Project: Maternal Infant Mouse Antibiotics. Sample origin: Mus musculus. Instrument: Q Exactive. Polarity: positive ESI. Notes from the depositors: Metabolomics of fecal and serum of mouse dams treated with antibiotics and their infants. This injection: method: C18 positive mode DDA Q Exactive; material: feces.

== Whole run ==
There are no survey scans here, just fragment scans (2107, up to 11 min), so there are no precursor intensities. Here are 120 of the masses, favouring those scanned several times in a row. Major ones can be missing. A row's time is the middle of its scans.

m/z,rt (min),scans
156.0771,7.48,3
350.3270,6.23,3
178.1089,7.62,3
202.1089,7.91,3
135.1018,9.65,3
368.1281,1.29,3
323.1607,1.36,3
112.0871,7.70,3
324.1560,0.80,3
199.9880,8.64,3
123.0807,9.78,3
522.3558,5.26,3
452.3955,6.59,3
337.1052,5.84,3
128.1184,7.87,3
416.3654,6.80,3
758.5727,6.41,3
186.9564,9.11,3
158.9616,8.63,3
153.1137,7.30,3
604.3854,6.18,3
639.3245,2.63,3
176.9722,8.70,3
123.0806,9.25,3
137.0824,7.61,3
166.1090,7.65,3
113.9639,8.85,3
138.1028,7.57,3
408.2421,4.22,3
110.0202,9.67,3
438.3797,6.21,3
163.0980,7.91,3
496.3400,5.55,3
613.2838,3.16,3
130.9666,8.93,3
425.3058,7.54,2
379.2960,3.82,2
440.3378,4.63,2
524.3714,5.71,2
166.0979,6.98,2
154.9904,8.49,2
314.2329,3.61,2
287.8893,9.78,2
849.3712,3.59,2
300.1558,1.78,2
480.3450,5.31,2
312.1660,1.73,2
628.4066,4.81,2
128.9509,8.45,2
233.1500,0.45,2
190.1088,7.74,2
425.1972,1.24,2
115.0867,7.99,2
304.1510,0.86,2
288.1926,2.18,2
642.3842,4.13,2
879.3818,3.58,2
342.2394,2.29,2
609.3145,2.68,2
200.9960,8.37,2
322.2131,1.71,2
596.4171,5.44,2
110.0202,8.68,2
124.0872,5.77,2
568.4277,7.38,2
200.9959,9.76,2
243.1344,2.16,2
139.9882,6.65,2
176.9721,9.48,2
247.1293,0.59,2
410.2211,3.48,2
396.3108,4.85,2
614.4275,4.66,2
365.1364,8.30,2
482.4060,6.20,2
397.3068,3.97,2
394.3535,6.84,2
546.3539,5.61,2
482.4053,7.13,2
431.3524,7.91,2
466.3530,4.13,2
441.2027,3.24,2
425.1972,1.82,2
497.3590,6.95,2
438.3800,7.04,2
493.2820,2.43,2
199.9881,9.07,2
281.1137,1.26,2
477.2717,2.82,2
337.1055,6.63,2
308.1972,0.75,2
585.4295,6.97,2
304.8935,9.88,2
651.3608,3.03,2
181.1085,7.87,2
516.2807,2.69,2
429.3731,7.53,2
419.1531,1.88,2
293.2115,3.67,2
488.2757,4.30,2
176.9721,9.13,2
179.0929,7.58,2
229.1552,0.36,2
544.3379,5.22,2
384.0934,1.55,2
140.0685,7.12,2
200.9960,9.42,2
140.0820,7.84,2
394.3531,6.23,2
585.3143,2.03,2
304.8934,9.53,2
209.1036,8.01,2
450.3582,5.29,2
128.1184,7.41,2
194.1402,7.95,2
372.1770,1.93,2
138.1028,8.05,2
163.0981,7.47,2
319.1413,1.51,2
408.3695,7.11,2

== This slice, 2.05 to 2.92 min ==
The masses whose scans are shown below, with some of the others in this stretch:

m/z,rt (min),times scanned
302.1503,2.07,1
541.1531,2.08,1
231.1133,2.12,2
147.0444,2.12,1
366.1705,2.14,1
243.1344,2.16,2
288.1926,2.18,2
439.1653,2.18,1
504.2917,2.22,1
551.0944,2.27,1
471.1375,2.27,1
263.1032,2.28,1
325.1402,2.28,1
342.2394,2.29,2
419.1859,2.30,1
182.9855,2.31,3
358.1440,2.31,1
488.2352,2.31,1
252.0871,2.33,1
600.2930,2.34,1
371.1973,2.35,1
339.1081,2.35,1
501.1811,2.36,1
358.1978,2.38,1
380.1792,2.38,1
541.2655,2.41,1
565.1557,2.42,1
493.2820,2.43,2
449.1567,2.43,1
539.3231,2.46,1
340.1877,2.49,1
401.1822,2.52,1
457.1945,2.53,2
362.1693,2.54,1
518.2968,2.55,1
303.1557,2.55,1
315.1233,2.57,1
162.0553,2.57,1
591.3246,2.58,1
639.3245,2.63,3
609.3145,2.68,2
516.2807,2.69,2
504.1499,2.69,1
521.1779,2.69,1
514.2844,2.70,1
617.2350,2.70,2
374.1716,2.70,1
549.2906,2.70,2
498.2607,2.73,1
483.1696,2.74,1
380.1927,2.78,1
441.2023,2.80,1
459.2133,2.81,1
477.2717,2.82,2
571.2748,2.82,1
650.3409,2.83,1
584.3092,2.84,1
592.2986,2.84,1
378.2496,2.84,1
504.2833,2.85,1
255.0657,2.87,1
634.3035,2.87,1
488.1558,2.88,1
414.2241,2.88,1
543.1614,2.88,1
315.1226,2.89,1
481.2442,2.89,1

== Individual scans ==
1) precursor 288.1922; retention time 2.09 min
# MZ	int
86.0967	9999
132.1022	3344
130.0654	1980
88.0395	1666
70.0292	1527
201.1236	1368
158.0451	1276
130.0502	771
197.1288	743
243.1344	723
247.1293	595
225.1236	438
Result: Tentative composition C13H26N3O4+.
Annotated peaks: 243.1344: C11H19N2O4+ (loss of C2H7N); 225.1236: C11H17N2O3+; 201.1236: C9H17N2O3+ (loss of C4H9NO); 197.1288: C10H17N2O2+ (loss of C3H9NO2); 158.0451: C6H8NO4+ (loss of C7H18N2); 132.1022: C6H14NO2+ (loss of C7H12N2O2); 130.0654: C9H8N+; 130.0502: C5H8NO3+ (loss of C8H18N2O); 88.0395: C3H6NO2+; 86.0967: C5H12N+; 70.0292: C3H4NO+

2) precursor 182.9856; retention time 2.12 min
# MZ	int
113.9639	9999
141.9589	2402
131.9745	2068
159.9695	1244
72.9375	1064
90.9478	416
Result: Reads as inorganic or metal-containing ion.

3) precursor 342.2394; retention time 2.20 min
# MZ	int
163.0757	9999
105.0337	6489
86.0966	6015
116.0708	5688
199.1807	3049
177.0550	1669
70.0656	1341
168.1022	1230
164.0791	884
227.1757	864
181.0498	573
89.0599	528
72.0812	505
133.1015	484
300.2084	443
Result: [M+H]+ of C17H31N3O4; a weak lead is Ile-Ile-Pro, CCC(C)C(N)C(=O)NC(C(=O)N1CCCC1C(=O)O)C(C)CC or something close to it.
Ranked candidates for C17H31N3O4 [M+H]+: Ile-Ile-Pro, CCC(C)C(N)C(=O)NC(C(=O)N1CCCC1C(=O)O)C(C)CC (0.06); Ile-Leu-Pro, CCC(C)C(N)C(=O)NC(CC(C)C)C(=O)N1CCCC1C(=O)O (0.04); something else (0.90)
Annotated peaks: 227.1757: C12H23N2O2+ (loss of C5H9NO2); 199.1807: C11H23N2O+ (loss of C6H9NO3); 181.0498: C9H9O4+; 177.0550: C10H9O3+; 168.1022: C9H14NO2+ (loss of C8H18N2O2); 163.0757: C10H11O2+; 133.1015: C10H13+; 116.0708: C5H10NO2+; 105.0337: C7H5O+; 86.0966: C5H12N+; 72.0812: C4H10N+; 70.0656: C4H8N+

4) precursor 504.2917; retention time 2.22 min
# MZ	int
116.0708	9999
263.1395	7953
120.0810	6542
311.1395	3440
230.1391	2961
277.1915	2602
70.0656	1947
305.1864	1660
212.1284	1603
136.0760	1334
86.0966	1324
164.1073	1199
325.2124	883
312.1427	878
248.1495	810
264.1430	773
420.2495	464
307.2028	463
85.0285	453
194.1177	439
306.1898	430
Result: Ion C23H42N3O9+, likely [M+H]+ of C23H41N3O9; structure open. Class: Carboxylic acids and derivatives. This scan alone may not settle the call.
Annotated peaks: 420.2495: C22H34N3O5+; 325.2124: C17H29N2O4+ (loss of C6H13NO5); 307.2028: C17H27N2O3+ (loss of C6H15NO6); 277.1915: C16H25N2O2+; 263.1395: C14H19N2O3+; 248.1495: C11H22NO5+; 230.1391: C11H20NO4+; 212.1284: C11H18NO3+; 194.1177: C11H16NO2+; 164.1073: C10H14NO+; 136.0760: C8H10NO+; 120.0810: C8H10N+; 116.0708: C5H10NO2+; 86.0966: C5H12N+; 85.0285: C4H5O2+; 70.0656: C4H8N+

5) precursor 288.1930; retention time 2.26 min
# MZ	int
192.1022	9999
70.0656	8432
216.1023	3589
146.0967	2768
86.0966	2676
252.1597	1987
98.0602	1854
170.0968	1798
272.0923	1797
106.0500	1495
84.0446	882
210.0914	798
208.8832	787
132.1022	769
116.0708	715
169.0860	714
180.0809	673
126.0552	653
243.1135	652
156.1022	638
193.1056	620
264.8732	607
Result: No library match. Formula: undetermined. Low-mass fragments fit 156.1022 C8H14NO2+, 132.1022 C6H14NO2+, 126.0552 C6H8NO2+, 116.0708 C5H10NO2+, 106.0500 C3H8NO3+, 98.0602 C5H8NO+, 86.0966 C5H12N+, 84.0446 C4H6NO+, 70.0656 C4H8N+. Commonly read as 86.0966 (leucine or isoleucine immonium), 70.0656 (proline immonium), though other structures fit.

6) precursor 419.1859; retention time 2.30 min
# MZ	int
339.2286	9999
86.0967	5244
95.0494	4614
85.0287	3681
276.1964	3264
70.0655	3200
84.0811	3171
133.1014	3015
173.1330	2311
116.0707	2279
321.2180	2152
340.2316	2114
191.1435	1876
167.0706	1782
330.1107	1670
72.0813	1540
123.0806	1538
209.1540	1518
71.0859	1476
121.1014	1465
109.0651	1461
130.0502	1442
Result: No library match. Formula candidates: C18H31N2O7S+ 0.10. Losses from the precursor: SO3 to 339.2286. Low-mass fragments fit 173.1330 C13H17+, 167.0706 C9H11O3+, 133.1014 C10H13+, 130.0502 C5H8NO3+, 123.0806 C8H11O+, 121.1014 C9H13+, 116.0707 C5H10NO2+, 109.0651 C7H9O+, 95.0494 C6H7O+, 86.0967 C5H12N+, 85.0287 C4H5O2+, 84.0811 C5H10N+, 72.0813 C4H10N+, 71.0859 C5H11+, 70.0655 C4H8N+. Commonly read as 86.0967 (leucine or isoleucine immonium), 84.0811 (lysine or pipecolate immonium), 70.0655 (proline immonium), though other structures fit.

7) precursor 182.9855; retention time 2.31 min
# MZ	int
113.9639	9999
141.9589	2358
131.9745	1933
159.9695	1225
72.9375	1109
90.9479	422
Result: Reads as inorganic or metal-containing ion.

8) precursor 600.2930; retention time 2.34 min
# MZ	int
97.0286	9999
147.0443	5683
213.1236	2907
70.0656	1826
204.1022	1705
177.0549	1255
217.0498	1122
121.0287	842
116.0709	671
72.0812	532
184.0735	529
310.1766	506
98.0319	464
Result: Tentative composition C31H42N3O9+.
Annotated peaks: 310.1766: C15H24N3O4+; 217.0498: C12H9O4+; 213.1236: C10H17N2O3+; 204.1022: C12H14NO2+; 177.0549: C10H9O3+; 147.0443: C9H7O2+; 121.0287: C7H5O2+; 116.0709: C5H10NO2+; 97.0286: C5H5O2+; 72.0812: C4H10N+; 70.0656: C4H8N+

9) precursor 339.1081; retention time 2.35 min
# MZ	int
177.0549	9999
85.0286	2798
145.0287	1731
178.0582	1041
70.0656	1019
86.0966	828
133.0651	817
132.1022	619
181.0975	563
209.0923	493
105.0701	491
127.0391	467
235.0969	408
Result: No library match. Formula: undetermined. Losses from the precursor: C6H10O5 to 177.0549. Low-mass fragments fit 132.1022 C6H14NO2+, 86.0966 C5H12N+, 85.0286 C4H5O2+, 70.0656 C4H8N+.

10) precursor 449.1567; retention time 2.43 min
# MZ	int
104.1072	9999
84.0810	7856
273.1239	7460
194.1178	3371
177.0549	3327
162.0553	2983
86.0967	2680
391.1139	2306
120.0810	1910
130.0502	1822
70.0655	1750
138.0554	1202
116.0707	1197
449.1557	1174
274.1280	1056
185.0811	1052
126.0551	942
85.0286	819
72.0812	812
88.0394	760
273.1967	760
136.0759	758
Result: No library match. Formula candidates: C21H25N2O9+ 0.37. Losses from the precursor: C6H8O6 to 273.1239. Low-mass fragments fit 138.0554 C7H8NO2+, 136.0759 C8H10NO+, 130.0502 C5H8NO3+, 126.0551 C6H8NO2+, 120.0810 C8H10N+, 116.0707 C5H10NO2+, 104.1072 C5H14NO+, 88.0394 C3H6NO2+, 86.0967 C5H12N+, 85.0286 C4H5O2+, 84.0810 C5H10N+, 72.0812 C4H10N+, 70.0655 C4H8N+. Commonly read as 120.0810 (phenylalanine immonium), 104.1072 (choline), 86.0967 (leucine or isoleucine immonium), though other structures fit.

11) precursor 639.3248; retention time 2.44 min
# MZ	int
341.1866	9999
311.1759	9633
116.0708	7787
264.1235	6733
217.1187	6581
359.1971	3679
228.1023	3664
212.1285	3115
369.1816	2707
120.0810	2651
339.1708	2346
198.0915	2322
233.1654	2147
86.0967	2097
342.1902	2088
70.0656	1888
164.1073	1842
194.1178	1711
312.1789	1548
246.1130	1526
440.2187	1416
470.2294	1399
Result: Ion C30H47N4O11+, likely [M+H]+ of C30H46N4O11; structure open.
Ranked candidates for C30H46N4O11 [M+H]+: CC(C)CC(NC(=O)C(Cc1ccccc1)NCC(=O)C(O)C(O)C(O)CO)C(=O)NC(C(=O)N1CCCC1C(=O)O)C(C)O (in silico) (0.11); something else (0.89)
Annotated peaks: 470.2294: C27H34O7+•; 440.2187: C26H32O6+•; 369.1816: C21H25N2O4+; 359.1971: C20H27N2O4+; 341.1866: C20H25N2O3+; 339.1708: C20H23N2O3+; 311.1759: C19H23N2O2+; 264.1235: C14H18NO4+; 246.1130: C14H16NO3+; 233.1654: C14H21N2O+; 228.1023: C14H14NO2+; 217.1187: C9H17N2O4+; 212.1285: C11H18NO3+; 198.0915: C13H12NO+; 194.1178: C11H16NO2+; 164.1073: C10H14NO+; 120.0810: C8H10N+; 116.0708: C5H10NO2+; 86.0967: C5H12N+; 70.0656: C4H8N+

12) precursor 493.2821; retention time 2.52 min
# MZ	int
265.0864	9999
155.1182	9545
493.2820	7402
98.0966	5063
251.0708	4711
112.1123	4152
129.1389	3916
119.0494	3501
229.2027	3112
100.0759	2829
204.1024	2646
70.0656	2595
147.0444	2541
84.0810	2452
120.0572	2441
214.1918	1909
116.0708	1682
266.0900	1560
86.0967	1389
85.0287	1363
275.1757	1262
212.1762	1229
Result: [M+H]+ of C28H36N4O4; a weak lead is O=C1C2c3cc(ccc3OC2c2ccc(O)cc2)C2CC(O)=NCCCN1CCCCNCCCN2 or something close to it. Class: 2-arylbenzofuran flavonoids.
Ranked candidates for C28H36N4O4 [M+H]+: O=C1C2c3cc(ccc3OC2c2ccc(O)cc2)C2CC(O)=NCCCN1CCCCNCCCN2 (0.37); O=C1CC2NCCCCNCCCN(CCCN1)C(=O)C1c3cc2ccc3OC1c1ccc(O)cc1 (0.08); O=C1CC2NCCCNCCCCN(CCCN1)C(=O)C=Cc1ccc(O)c(c1)Oc1ccc2cc1 (0.08); O=C1CC2NCCCNCCCCN(CCCN1)C(=O)C1c3c(cccc32)OC1c1ccc(O)cc1 (0.06); something else (0.41)
Annotated peaks: 493.2820: C28H37N4O4+ precursor; 275.1757: C16H23N2O2+; 265.0864: C17H13O3+; 251.0708: C16H11O3+; 229.2027: C11H25N4O+; 214.1918: C11H24N3O+; 212.1762: C11H22N3O+; 204.1024: C12H14NO2+; 155.1182: C8H15N2O+; 147.0444: C9H7O2+; 129.1389: C7H17N2+; 120.0572: C8H8O+•; 119.0494: C8H7O+; 116.0708: C5H10NO2+; 112.1123: C7H14N+; 100.0759: C5H10NO+; 98.0966: C6H12N+; 86.0967: C5H12N+; 85.0287: C4H5O2+; 84.0810: C5H10N+; 70.0656: C4H8N+

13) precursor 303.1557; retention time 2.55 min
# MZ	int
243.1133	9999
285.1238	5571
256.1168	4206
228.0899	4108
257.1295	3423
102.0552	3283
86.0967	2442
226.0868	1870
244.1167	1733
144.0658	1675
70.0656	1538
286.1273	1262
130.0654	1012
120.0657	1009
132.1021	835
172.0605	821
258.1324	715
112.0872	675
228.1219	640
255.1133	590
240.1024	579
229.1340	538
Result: Tentative composition C13H23N2O6+. This spectrum alone may not be enough to confirm it.

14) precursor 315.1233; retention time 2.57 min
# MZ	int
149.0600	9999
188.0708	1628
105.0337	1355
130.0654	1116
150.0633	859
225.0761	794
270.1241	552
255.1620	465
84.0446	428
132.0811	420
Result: [M+H]+ of C18H18O5; probably Diethylene glycol dibenzoate, O=C(OCCOCCOC(=O)c1ccccc1)c1ccccc1 or a near isomer.
Ranked candidates for C18H18O5 [M+H]+: Diethylene glycol dibenzoate, O=C(OCCOCCOC(=O)c1ccccc1)c1ccccc1 (0.45); something else (0.55)
Annotated peaks: 225.0761: C11H13O5+ (loss of C7H6); 149.0600: C9H9O2+ (loss of C9H10O3); 105.0337: C7H5O+

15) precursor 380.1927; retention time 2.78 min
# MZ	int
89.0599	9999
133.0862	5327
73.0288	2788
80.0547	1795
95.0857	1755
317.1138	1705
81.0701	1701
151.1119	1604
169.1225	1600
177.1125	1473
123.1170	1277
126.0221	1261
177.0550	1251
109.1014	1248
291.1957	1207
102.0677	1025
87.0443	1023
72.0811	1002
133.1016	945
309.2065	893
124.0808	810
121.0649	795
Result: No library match. Formula candidates: C16H30NO9+ 0.19. Losses from the precursor: C8H13NO5 to 177.1125. Low-mass fragments fit 169.1225 C10H17O2+, 151.1119 C10H15O+, 133.1016 C10H13+, 133.0862 C6H13O3+, 123.1170 C9H15+, 121.0649 C8H9O+, 109.1014 C8H13+, 95.0857 C7H11+, 89.0599 C4H9O2+, 87.0443 C4H7O2+, 81.0701 C6H9+, 73.0288 C3H5O2+, 72.0811 C4H10N+. Commonly read as 133.0862 (polyethylene glycol unit), 89.0599 (polyethylene glycol unit), though other structures fit.

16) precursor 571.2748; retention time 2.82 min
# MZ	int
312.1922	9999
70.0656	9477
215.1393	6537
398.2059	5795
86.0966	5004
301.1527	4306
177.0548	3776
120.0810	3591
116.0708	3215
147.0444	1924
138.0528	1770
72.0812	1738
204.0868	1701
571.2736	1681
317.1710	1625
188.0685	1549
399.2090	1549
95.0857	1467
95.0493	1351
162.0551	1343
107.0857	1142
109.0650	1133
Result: Ion C27H40N4NaO8+, likely [M+Na]+ of C27H40N4O8; structure open. This ion alone may not settle the call.
Annotated peaks: 571.2736: C27H40N4NaO8+ precursor; 398.2059: C20H29N3NaO4+ (loss of C7H11NO4); 317.1710: C14H25N2O6+; 312.1922: C15H26N3O4+; 301.1527: C15H22N2NaO3+; 215.1393: C10H19N2O3+; 204.0868: C8H14NO5+; 188.0685: C9H11NNaO2+; 177.0548: C10H9O3+; 162.0551: C9H8NO2+; 147.0444: C9H7O2+; 138.0528: C5H9NNaO2+; 120.0810: C8H10N+; 116.0708: C5H10NO2+; 109.0650: C7H9O+; 107.0857: C8H11+; 95.0857: C7H11+; 95.0493: C6H7O+; 86.0966: C5H12N+; 72.0812: C4H10N+; 70.0656: C4H8N+

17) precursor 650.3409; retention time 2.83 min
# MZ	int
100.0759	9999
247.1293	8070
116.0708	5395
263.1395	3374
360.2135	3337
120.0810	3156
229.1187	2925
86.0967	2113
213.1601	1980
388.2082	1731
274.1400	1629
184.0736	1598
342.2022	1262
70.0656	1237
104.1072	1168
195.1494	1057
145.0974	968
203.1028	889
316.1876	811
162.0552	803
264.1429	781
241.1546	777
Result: Ion C31H48N5O10+, likely [M+H]+ of C31H47N5O10; structure open.
Annotated peaks: 388.2082: C17H30N3O7+; 360.2135: C16H30N3O6+; 342.2022: C16H28N3O5+; 316.1876: C14H26N3O5+; 274.1400: C11H20N3O5+; 263.1395: C14H19N2O3+; 247.1293: C10H19N2O5+; 241.1546: C12H21N2O3+; 229.1187: C10H17N2O4+; 213.1601: C11H21N2O2+; 203.1028: C8H15N2O4+; 195.1494: C11H19N2O+; 162.0552: C9H8NO2+; 145.0974: C6H13N2O2+; 120.0810: C8H10N+; 116.0708: C5H10NO2+; 104.1072: C5H14NO+; 100.0759: C5H10NO+; 86.0967: C5H12N+; 70.0656: C4H8N+

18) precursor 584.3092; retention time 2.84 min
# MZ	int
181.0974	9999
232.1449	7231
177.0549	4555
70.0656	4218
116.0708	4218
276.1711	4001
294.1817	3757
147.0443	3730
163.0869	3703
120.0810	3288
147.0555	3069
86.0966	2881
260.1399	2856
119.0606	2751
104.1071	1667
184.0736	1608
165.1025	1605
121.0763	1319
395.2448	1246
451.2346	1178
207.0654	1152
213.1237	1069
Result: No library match. Formula candidates: C30H42N5O7+ 0.16. Low-mass fragments fit 165.1025 C9H13N2O+, 121.0763 C7H9N2+, 120.0810 C8H10N+, 119.0606 C7H7N2+, 116.0708 C5H10NO2+, 104.1071 C5H14NO+, 86.0966 C5H12N+, 70.0656 C4H8N+. Commonly read as 120.0810 (phenylalanine immonium), 104.1071 (choline), 70.0656 (proline immonium), though other structures fit.

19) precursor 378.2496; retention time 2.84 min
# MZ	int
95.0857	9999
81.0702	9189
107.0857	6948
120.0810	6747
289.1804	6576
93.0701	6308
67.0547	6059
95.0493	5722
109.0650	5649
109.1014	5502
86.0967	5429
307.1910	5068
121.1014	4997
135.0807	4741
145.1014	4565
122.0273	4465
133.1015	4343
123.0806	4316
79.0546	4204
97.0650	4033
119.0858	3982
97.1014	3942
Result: Tentative composition C18H36NO7+.
Annotated peaks: 307.1910: C18H27O4+; 289.1804: C18H25O3+; 145.1014: C11H13+; 135.0807: C9H11O+; 133.1015: C10H13+; 123.0806: C8H11O+; 121.1014: C9H13+; 119.0858: C9H11+; 109.1014: C8H13+; 109.0650: C7H9O+; 107.0857: C8H11+; 97.1014: C7H13+; 97.0650: C6H9O+; 95.0857: C7H11+; 95.0493: C6H7O+; 93.0701: C7H9+; 81.0702: C6H9+; 79.0546: C6H7+; 67.0547: C5H7+

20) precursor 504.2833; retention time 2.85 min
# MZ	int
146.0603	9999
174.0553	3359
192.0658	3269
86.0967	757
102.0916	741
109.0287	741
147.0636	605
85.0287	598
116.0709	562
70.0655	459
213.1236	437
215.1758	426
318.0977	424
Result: Tentative composition C25H38N5O6+. This scan alone may not settle the call.
Annotated peaks: 318.0977: C16H16NO6+ (loss of C9H22N4); 215.1758: C11H23N2O2+; 213.1236: C10H17N2O3+; 192.0658: C10H10NO3+; 174.0553: C10H8NO2+; 146.0603: C9H8NO+; 116.0709: C5H10NO2+; 109.0287: C6H5O2+; 102.0916: C5H12NO+; 86.0967: C5H12N+; 85.0287: C4H5O2+; 70.0655: C4H8N+

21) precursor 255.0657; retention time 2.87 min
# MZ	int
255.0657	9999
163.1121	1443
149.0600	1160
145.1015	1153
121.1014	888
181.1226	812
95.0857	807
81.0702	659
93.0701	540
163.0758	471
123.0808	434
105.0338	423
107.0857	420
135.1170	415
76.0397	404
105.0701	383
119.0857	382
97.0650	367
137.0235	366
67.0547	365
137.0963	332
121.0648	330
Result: Tentative composition C15H11O4+. This scan alone may not settle the call.

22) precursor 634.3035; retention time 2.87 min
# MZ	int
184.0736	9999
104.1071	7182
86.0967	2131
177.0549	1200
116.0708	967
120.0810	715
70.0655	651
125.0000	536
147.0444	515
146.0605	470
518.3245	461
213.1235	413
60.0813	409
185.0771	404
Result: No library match. Formula: undetermined. Low-mass fragments fit 120.0810 C8H10N+, 116.0708 C5H10NO2+, 104.1071 C5H14NO+, 86.0967 C5H12N+, 70.0655 C4H8N+. Commonly read as 104.1071 (choline), though other structures fit.

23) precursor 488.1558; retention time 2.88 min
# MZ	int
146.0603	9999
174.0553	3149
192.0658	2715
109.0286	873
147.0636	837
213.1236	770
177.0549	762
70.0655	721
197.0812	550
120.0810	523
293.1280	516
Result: Ion C24H26NO10+, likely [M+H]+ of C24H25NO10; structure open.
Annotated peaks: 197.0812: C10H13O4+; 192.0658: C10H10NO3+; 177.0549: C10H9O3+; 174.0553: C10H8NO2+; 146.0603: C9H8NO+; 120.0810: C8H10N+; 109.0286: C6H5O2+; 70.0655: C4H8N+

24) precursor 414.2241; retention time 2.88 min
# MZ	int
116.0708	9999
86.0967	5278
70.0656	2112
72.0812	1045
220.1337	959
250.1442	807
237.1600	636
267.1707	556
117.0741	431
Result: Ion C19H32N3O7+, likely [M+H]+ of C19H31N3O7; structure open.
Annotated peaks: 267.1707: C14H23N2O3+ (loss of C5H9NO4); 250.1442: C14H20NO3+ (loss of C5H12N2O4); 237.1600: C13H21N2O2+ (loss of C6H11NO5); 220.1337: C13H18NO2+ (loss of C6H14N2O5); 116.0708: C5H10NO2+; 86.0967: C5H12N+; 72.0812: C4H10N+; 70.0656: C4H8N+

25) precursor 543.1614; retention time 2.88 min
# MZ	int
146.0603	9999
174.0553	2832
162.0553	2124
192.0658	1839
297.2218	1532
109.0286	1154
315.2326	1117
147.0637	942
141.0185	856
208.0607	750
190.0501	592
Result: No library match. Formula: undetermined. Low-mass fragments fit 141.0185 C6H5O4+, 109.0286 C6H5O2+.

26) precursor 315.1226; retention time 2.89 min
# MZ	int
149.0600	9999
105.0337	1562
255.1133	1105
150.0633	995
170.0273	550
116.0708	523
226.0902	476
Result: [M+H]+ of C18H18O5; a weak lead is Diethylene glycol dibenzoate, O=C(OCCOCCOC(=O)c1ccccc1)c1ccccc1 or something close to it. This scan alone may not settle the call.
Ranked candidates for C18H18O5 [M+H]+: Diethylene glycol dibenzoate, O=C(OCCOCCOC(=O)c1ccccc1)c1ccccc1 (0.40); something else (0.60)
Annotated peaks: 149.0600: C9H9O2+ (loss of C9H10O3); 105.0337: C7H5O+

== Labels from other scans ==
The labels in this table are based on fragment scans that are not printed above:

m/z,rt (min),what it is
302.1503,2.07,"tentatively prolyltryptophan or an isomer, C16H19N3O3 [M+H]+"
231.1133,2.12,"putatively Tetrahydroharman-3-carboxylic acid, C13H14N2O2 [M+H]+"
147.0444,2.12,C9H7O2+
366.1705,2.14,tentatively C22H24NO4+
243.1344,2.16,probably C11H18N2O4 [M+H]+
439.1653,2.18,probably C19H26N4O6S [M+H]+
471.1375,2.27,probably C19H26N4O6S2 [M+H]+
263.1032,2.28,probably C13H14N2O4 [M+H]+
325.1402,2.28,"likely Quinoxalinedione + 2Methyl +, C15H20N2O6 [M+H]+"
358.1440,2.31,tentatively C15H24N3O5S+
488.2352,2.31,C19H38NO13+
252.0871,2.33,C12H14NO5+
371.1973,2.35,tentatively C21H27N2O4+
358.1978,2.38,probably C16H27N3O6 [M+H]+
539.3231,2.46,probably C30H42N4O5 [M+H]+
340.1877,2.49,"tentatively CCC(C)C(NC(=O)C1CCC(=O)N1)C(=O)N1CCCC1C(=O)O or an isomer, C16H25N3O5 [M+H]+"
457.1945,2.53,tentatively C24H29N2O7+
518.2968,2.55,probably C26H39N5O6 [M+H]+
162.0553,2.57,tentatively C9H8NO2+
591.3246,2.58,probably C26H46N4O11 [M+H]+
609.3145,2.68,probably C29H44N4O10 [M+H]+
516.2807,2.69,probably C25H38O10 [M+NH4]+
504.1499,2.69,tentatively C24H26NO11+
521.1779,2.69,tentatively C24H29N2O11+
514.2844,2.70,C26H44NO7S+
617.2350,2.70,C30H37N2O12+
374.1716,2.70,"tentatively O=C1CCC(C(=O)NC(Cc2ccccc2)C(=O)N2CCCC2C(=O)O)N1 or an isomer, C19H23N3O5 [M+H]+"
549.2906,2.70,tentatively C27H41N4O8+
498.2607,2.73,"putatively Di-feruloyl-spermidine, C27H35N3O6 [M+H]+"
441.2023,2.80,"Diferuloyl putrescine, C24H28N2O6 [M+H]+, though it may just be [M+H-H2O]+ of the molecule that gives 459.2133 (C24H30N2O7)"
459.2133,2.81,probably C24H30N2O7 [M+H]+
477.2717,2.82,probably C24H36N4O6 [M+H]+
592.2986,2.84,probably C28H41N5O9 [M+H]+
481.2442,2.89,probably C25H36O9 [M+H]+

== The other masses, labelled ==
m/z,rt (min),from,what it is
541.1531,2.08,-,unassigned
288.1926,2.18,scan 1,tentatively C13H26N3O4+
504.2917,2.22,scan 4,probably C23H41N3O9 [M+H]+
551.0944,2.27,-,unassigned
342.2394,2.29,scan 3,"tentatively Ile-Ile-Pro or an isomer, C17H31N3O4 [M+H]+"
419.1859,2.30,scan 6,unassigned
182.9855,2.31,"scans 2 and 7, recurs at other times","probably an inorganic or metal-containing ion (perhaps background, or a peak's tail)"
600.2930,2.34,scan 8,tentatively C31H42N3O9+
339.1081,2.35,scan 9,unassigned
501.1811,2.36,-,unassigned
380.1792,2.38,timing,probably [M+Na]+ of the molecule that gives 358.1978 (C16H27N3O6)
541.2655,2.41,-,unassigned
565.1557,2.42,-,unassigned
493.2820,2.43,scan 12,"tentatively O=C1C2c3cc(ccc3OC2c2ccc(O)cc2)C2CC(O)=NCCCN1CCCCNCCCN2 or an isomer, C28H36N4O4 [M+H]+"
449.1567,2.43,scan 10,unassigned
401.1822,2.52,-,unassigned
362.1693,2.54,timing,probably [M+Na]+ of the molecule that gives 340.1877 (tentatively CCC(C)C(NC(=O)C1CCC(=O)N1)C(=O)N1CCCC1C(=O)O or an isomer)
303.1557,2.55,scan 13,tentatively C13H23N2O6+
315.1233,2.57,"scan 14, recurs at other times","likely Diethylene glycol dibenzoate or an isomer, C18H18O5 [M+H]+, usually a lab contaminant (perhaps background, or a peak's tail)"
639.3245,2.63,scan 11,probably C30H46N4O11 [M+H]+
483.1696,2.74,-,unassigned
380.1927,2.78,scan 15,unassigned
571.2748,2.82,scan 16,probably C27H40N4O8 [M+Na]+
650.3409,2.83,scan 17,probably C31H47N5O10 [M+H]+
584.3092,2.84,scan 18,unassigned
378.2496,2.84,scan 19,tentatively C18H36NO7+
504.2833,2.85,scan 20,tentatively C25H38N5O6+
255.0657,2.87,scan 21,tentatively C15H11O4+
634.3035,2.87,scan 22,unassigned
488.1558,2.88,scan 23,probably C24H25NO10 [M+H]+
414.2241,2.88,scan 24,probably C19H31N3O7 [M+H]+
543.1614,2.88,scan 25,unassigned
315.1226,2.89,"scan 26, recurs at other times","tentatively Diethylene glycol dibenzoate or an isomer, C18H18O5 [M+H]+, usually a lab contaminant (perhaps background, or a peak's tail)"

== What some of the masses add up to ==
- At 2.38 min, 2 masses probably come from one molecule, C16H27N3O6: 358.1978 [M+H]+ and 380.1792 [M+Na]+.
- At 2.49 min, 2 masses probably come from one molecule, tentatively CCC(C)C(NC(=O)C1CCC(=O)N1)C(=O)N1CCCC1C(=O)O or an isomer (C16H25N3O5): 340.1877 [M+H]+ and 362.1693 [M+Na]+.